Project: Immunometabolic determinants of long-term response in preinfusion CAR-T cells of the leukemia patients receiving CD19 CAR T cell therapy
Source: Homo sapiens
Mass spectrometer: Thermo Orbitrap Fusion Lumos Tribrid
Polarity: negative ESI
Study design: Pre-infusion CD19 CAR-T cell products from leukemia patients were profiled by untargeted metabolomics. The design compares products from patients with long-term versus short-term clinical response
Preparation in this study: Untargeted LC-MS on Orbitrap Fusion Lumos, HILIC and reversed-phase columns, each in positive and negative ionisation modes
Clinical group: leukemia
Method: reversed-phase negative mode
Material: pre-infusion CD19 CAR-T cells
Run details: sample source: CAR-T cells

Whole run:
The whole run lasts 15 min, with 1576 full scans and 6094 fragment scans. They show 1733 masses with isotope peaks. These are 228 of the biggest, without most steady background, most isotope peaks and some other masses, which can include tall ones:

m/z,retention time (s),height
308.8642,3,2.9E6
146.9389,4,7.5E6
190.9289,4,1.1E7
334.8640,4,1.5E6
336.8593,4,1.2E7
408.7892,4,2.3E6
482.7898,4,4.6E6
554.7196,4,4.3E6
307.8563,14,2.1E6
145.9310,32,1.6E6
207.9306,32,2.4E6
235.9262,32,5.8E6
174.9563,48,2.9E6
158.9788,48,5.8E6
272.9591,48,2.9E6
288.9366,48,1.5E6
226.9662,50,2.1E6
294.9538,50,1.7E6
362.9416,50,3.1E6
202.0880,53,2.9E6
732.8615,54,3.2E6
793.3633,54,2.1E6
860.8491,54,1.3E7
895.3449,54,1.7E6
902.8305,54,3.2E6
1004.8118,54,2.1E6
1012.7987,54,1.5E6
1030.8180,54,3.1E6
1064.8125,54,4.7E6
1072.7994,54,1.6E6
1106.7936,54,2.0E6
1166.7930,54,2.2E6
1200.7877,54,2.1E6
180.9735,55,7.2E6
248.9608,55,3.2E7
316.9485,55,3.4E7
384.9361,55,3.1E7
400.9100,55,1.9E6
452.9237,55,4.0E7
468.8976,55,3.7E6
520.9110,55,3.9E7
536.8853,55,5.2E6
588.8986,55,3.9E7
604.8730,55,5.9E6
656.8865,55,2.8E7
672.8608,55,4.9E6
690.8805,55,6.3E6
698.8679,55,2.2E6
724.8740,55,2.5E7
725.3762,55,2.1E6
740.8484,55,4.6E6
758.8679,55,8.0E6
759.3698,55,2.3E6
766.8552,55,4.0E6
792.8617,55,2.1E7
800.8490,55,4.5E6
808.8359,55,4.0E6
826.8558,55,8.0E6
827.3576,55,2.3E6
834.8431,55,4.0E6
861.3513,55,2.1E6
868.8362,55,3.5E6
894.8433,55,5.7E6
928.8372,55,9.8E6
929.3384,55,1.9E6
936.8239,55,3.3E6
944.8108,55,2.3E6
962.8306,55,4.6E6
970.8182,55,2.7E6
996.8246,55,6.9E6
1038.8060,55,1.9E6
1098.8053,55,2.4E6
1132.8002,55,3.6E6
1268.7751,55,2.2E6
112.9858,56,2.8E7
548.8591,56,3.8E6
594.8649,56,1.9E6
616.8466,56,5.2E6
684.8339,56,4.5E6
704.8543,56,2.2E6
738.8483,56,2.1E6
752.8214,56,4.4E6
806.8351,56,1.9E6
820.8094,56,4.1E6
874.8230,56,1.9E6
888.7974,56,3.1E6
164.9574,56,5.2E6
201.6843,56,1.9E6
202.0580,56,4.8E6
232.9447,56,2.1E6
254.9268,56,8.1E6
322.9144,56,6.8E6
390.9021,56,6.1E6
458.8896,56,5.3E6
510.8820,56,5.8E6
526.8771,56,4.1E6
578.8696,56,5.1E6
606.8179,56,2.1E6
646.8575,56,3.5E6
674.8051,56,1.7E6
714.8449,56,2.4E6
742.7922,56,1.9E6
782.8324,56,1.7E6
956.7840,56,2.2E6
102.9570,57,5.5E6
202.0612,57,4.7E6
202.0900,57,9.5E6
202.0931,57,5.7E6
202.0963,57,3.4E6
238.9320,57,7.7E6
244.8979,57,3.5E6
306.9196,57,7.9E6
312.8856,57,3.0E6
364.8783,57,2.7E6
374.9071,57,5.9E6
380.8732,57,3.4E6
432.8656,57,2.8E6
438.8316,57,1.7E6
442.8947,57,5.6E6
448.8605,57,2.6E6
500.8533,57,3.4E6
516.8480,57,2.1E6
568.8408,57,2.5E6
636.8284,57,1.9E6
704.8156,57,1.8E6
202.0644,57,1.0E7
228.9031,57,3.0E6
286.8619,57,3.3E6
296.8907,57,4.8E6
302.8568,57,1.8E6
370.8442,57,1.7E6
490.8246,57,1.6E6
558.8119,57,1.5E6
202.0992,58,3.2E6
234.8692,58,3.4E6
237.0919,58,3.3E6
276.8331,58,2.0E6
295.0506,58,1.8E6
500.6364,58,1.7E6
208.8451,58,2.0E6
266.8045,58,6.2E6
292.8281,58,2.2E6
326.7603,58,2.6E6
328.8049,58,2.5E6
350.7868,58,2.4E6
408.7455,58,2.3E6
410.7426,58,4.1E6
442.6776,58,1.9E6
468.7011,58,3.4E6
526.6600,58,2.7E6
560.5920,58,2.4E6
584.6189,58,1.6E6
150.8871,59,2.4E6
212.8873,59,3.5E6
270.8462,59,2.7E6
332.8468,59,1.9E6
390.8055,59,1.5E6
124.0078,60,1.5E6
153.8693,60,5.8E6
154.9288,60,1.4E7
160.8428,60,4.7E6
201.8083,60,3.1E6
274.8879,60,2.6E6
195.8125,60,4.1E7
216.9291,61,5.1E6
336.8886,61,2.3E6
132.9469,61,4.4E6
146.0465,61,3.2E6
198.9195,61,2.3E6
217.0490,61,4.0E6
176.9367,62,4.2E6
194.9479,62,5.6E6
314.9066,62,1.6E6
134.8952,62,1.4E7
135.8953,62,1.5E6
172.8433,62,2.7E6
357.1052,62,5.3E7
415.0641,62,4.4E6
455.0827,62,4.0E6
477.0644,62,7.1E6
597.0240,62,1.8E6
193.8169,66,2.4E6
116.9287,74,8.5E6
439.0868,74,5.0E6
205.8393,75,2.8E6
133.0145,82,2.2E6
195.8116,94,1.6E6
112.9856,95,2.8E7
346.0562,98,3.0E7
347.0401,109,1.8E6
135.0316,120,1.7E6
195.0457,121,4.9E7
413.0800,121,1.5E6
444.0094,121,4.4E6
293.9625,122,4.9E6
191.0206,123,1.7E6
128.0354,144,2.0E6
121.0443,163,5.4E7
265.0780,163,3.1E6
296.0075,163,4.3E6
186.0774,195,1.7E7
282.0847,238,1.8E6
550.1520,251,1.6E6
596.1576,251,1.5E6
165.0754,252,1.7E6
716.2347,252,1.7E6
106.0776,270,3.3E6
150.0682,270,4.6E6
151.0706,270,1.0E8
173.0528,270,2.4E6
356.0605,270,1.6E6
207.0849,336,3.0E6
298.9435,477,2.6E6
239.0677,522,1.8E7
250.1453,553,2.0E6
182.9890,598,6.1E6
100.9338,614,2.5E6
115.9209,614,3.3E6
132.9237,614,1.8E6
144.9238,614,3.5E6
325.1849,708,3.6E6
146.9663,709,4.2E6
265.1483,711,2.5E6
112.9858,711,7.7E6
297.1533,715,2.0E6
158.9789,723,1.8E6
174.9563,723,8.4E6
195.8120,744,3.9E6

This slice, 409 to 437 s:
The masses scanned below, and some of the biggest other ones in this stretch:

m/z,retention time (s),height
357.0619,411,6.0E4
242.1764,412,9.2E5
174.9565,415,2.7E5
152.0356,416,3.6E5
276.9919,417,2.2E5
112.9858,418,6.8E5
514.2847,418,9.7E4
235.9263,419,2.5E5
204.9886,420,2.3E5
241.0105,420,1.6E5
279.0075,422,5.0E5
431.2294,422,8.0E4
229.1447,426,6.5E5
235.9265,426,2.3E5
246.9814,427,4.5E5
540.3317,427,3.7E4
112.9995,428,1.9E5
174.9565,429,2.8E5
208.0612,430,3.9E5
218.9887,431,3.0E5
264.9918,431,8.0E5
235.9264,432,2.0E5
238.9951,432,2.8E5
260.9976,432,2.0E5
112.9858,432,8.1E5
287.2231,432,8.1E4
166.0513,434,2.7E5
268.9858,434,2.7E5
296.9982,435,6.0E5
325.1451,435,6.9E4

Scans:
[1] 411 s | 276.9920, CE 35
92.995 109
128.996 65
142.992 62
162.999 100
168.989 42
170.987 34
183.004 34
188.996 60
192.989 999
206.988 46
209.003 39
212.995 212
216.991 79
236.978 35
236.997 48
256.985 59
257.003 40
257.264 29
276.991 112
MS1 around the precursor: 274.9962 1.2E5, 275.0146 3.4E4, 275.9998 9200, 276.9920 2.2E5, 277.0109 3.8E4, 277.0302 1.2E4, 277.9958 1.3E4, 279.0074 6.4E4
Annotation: Best ion formula, uncertain: C6H4F6NaO4-. This ion alone may not settle the call.
Assigned peaks: 276.991: C6H4F6NaO4- precursor | 256.985: C6H3F5NaO4- (HF lost) | 216.991: C6H2F5O3- | 212.995: C5H3F5NaO2- (CHFO2 lost) | 192.989: C5H2F4NaO2- (CH2F2O2 lost) | 168.989: C3H2F4NaO2- | 142.992: C4H2F2NaO2-

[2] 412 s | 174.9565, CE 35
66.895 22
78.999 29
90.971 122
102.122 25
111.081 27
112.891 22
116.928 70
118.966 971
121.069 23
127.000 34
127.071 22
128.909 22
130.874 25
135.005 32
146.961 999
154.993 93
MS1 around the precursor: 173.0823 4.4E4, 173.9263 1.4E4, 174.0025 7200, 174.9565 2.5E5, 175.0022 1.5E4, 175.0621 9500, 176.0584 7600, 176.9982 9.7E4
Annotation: Probably not a sample metabolite as such: calcium adduct ion, CaC3H3O6-.

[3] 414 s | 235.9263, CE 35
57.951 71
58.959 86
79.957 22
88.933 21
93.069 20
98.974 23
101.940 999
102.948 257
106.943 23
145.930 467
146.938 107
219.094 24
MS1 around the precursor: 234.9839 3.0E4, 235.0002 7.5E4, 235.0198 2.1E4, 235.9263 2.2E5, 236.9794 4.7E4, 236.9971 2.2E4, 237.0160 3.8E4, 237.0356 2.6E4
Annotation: Reads as inorganic or metal-containing ion.

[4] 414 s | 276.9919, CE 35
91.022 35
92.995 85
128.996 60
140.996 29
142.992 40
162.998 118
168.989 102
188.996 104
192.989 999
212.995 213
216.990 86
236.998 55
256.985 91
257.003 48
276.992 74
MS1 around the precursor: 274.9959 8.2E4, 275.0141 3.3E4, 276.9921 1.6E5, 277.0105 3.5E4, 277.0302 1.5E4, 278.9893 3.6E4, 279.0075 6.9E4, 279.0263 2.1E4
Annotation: Best ion formula, uncertain: C6H4F6NaO4-. This ion alone may not settle the call.
Assigned peaks: 276.992: C6H4F6NaO4- precursor | 256.985: C6H3F5NaO4- (HF lost) | 236.998: C6H3F6O3- (HNaO lost) | 216.990: C4H3F5NaO3- (C2HFO lost) | 212.995: C5H3F5NaO2- (CHFO2 lost) | 192.989: C5H2F4NaO2- (CH2F2O2 lost) | 188.996: C3H3F5NaO2- (C3HFO2 lost) | 168.989: C3H2F4NaO2-

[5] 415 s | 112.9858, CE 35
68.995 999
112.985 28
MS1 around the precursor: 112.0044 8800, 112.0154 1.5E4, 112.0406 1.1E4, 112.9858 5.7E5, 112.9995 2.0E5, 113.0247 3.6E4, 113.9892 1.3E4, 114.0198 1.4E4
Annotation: Ion C2F3O2-, likely [M-H]- of C2HF3O2; structure open. Likely class: Carboxylic acids and derivatives. A better scan would help confirm this.
Chance of each structure for C2HF3O2 [M-H]-: Trifluoroacetic acid, O=C(O)C(F)(F)F 0.39 | 2,2-difluoro-2-hydroxyacetyl fluoride, O=C(F)C(O)(F)F 0.08 | difluoromethyl carbonofluoridate, O=C(F)OC(F)F 0.04 | none of these 0.49
Assigned peaks: 112.985: C2F3O2- precursor | 68.995: CF3- (CO2 lost)

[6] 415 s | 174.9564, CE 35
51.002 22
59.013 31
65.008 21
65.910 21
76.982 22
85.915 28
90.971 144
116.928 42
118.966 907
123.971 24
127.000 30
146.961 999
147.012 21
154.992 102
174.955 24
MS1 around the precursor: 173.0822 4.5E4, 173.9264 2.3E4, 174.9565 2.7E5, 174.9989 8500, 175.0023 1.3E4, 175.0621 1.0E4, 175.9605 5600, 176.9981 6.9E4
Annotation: Probably not a sample metabolite as such: calcium adduct ion, CaC3H3O6-.

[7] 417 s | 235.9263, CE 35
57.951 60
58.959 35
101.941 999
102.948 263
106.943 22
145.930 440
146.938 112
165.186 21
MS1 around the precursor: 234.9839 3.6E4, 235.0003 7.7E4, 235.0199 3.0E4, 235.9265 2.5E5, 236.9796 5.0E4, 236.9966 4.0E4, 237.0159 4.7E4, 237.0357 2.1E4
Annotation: Reads as inorganic or metal-containing ion.

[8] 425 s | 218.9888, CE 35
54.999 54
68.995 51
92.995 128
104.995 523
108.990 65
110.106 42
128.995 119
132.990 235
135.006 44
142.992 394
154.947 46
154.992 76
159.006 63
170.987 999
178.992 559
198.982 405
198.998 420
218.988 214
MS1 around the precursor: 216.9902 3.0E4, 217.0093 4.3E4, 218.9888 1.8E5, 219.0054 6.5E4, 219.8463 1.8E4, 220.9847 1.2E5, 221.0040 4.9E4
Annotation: Best ion formula, uncertain: C6HF6O2-.
Chance of each structure for C6H2F6O2 [M-H]-: 4,4,5,5,6,6-hexafluorocyclohexane-1,3-dione, O=C1CC(=O)C(F)(F)C(F)(F)C1(F)F 0.08 | OC1=C(F)C(F)(F)C(F)(F)C(O)=C1F (in silico) 0.04 | none of these 0.88
Assigned peaks: 218.988: C6HF6O2- precursor | 198.982: C6F5O2- (HF lost) | 170.987: C5F5O- (CHFO lost) | 142.992: C4F5- (C2HFO2 lost) | 132.990: C5F3O- (CHF3O lost) | 108.990: C3F3O- | 104.995: C4F3- | 92.995: C3F3- | 68.995: CF3- | 54.999: C3F-

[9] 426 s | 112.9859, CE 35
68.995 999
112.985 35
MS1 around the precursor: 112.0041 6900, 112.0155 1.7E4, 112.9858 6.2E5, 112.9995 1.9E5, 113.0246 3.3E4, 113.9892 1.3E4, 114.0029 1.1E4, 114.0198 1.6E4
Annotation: Ion C2F3O2-, likely [M-H]- of C2HF3O2; structure open. A better scan would help confirm this.
Chance of each structure for C2HF3O2 [M-H]-: Trifluoroacetic acid, O=C(O)C(F)(F)F 0.48 | 2,2-difluoro-2-hydroxyacetyl fluoride, O=C(F)C(O)(F)F 0.09 | 3,3,4-trifluorodioxetane, FC1OOC1(F)F 0.04 | none of these 0.39
Assigned peaks: 112.985: C2F3O2- precursor | 68.995: CF3- (CO2 lost)

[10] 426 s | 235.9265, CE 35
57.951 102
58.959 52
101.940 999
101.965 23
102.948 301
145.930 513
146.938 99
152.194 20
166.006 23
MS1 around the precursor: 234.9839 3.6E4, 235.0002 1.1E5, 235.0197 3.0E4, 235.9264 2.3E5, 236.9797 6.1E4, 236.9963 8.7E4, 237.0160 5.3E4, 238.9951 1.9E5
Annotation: Reads as inorganic or metal-containing ion.

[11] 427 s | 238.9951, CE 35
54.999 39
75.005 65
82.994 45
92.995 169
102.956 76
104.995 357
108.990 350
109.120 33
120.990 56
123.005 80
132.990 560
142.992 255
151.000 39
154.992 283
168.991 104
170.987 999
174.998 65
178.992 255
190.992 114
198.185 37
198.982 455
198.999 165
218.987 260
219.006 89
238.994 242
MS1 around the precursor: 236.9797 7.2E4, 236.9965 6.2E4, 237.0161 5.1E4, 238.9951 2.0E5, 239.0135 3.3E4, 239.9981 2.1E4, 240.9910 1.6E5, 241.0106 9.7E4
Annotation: Best ion formula, uncertain: C6H2F7O2-.
Assigned peaks: 238.994: C6H2F7O2- precursor | 218.987: C6HF6O2- (HF lost) | 190.992: C5HF6O- (CHFO lost) | 178.992: C4HF6O- (C2HFO lost) | 174.998: C5HF6- (CHFO2 lost) | 170.987: C5F5O- (CH2F2O lost) | 168.991: C5HF4O2- (CHF3 lost) | 154.992: C5F5- (CH2F2O2 lost) | 142.992: C4F5- (C2H2F2O2 lost) | 120.990: C4F3O- | 108.990: C3F3O- | 104.995: C4F3- | 92.995: C3F3- | 82.994: C4FO- | 75.005: C3HF2-

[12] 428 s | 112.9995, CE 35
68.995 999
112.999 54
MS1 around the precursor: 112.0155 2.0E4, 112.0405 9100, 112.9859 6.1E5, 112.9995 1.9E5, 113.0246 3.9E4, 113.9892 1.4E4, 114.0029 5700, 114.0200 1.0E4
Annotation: Composition C3HN2O3-; not identified further. Much of the strong signal is not assigned to this ion. The spectrum may be mixed.

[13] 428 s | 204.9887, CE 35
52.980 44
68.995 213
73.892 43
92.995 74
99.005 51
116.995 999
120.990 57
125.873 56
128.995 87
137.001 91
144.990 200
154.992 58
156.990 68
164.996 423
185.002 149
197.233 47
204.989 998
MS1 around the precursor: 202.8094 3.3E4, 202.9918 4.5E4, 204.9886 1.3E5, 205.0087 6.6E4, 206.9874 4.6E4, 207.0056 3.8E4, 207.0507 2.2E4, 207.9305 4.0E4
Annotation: Best ion formula, uncertain: C6F7-. This ion alone may not settle the call. Much of the strong signal is not assigned to this ion.

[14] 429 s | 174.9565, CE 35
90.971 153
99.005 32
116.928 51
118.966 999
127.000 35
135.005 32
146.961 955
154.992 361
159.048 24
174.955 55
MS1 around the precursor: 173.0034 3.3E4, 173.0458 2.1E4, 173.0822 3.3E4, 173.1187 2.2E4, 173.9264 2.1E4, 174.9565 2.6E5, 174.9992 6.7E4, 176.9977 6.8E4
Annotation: Probably not a sample metabolite as such: calcium adduct ion, CaC3H3O6-.

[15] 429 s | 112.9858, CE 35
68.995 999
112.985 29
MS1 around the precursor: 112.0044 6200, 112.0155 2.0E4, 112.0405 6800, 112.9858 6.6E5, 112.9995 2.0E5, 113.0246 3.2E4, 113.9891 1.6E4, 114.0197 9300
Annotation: [M-H]- of C2HF3O2, probably Trifluoroacetic acid, O=C(O)C(F)(F)F. Likely class: Carboxylic acids and derivatives. A better scan would help confirm this.
Chance of each structure for C2HF3O2 [M-H]-: Trifluoroacetic acid, O=C(O)C(F)(F)F 0.77 | none of these 0.23
Assigned peaks: 112.985: C2F3O2- precursor | 68.995: CF3- (CO2 lost)

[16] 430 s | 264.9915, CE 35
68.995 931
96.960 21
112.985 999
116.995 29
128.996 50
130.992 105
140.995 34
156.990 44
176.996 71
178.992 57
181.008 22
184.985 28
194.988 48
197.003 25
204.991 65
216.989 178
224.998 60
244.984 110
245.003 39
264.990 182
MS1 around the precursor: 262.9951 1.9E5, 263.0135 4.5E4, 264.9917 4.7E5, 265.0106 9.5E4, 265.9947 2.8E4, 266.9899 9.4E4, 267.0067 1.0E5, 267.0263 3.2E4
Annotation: Best ion formula, uncertain: C8H3F5NaO3-. This ion alone may not settle the call.
Assigned peaks: 264.990: C8H3F5NaO3- precursor | 244.984: C8H2F4NaO3- (HF lost) | 224.998: C8H2F5O2- (HNaO lost) | 204.991: C8HF4O2- | 176.996: C7HF4O- (CH2FNaO2 lost) | 130.992: C3H2F2NaO2- | 112.985: C2F3O2-

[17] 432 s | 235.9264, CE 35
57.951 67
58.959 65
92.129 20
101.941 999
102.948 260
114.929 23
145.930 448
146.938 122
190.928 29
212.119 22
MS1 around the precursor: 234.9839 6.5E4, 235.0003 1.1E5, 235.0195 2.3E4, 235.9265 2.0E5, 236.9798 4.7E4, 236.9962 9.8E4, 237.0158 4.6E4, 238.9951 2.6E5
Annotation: Reads as inorganic or metal-containing ion.

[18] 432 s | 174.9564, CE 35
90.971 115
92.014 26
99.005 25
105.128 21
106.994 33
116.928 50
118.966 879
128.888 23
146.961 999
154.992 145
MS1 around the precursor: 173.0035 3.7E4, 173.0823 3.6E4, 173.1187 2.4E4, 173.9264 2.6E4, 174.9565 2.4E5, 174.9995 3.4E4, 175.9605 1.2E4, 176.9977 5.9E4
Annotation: Probably not a sample metabolite as such: calcium adduct ion, CaC3H3O6-.

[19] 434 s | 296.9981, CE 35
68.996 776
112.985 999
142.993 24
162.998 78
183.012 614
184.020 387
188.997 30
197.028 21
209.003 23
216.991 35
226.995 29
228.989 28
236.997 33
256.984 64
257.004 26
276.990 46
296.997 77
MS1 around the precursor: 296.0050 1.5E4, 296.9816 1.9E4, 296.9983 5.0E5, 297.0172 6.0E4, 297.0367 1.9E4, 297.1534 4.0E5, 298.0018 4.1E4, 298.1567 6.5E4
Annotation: Best ion formula, uncertain: C9H4F6NaO3-. This ion alone may not settle the call. The spectrum may be mixed.
Assigned peaks: 296.997: C9H4F6NaO3- precursor | 276.990: C9H3F5NaO3- (HF lost) | 162.998: C4H3F3NaO2- | 112.985: C2F3O2-

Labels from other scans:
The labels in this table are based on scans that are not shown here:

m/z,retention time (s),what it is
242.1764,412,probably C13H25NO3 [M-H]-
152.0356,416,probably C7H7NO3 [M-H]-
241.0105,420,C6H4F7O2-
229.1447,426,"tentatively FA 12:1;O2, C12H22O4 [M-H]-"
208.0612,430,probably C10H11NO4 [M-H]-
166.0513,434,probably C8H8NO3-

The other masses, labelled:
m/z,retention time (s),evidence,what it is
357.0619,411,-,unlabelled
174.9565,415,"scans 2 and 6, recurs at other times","probably a calcium adduct ion (perhaps background, or a peak's tail)"
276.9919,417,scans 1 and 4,tentatively C6H4F6NaO4-
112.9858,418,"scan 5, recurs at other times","probably C2HF3O2 [M-H]- (perhaps background, or a peak's tail)"
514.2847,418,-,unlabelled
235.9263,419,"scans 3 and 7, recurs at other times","probably an inorganic or metal-containing ion (perhaps background, or a peak's tail)"
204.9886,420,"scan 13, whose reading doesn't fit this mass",unlabelled
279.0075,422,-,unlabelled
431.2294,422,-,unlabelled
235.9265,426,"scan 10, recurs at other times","probably an inorganic or metal-containing ion (perhaps background, or a peak's tail)"
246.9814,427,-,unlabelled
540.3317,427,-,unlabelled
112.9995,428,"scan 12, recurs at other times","probably C3HN2O3- (the spectrum may be mixed) (perhaps background, or a peak's tail)"
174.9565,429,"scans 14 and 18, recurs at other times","probably a calcium adduct ion (perhaps background, or a peak's tail)"
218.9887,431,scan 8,tentatively C6HF6O2-
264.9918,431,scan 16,tentatively C8H3F5NaO3-
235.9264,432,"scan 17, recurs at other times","probably an inorganic or metal-containing ion (perhaps background, or a peak's tail)"
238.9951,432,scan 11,tentatively C6H2F7O2-
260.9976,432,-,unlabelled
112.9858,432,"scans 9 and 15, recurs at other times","likely Trifluoroacetic acid, C2HF3O2 [M-H]-, usually a lab contaminant (perhaps background, or a peak's tail)"
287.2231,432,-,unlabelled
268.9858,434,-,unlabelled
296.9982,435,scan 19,tentatively C9H4F6NaO3- (the spectrum may be mixed)
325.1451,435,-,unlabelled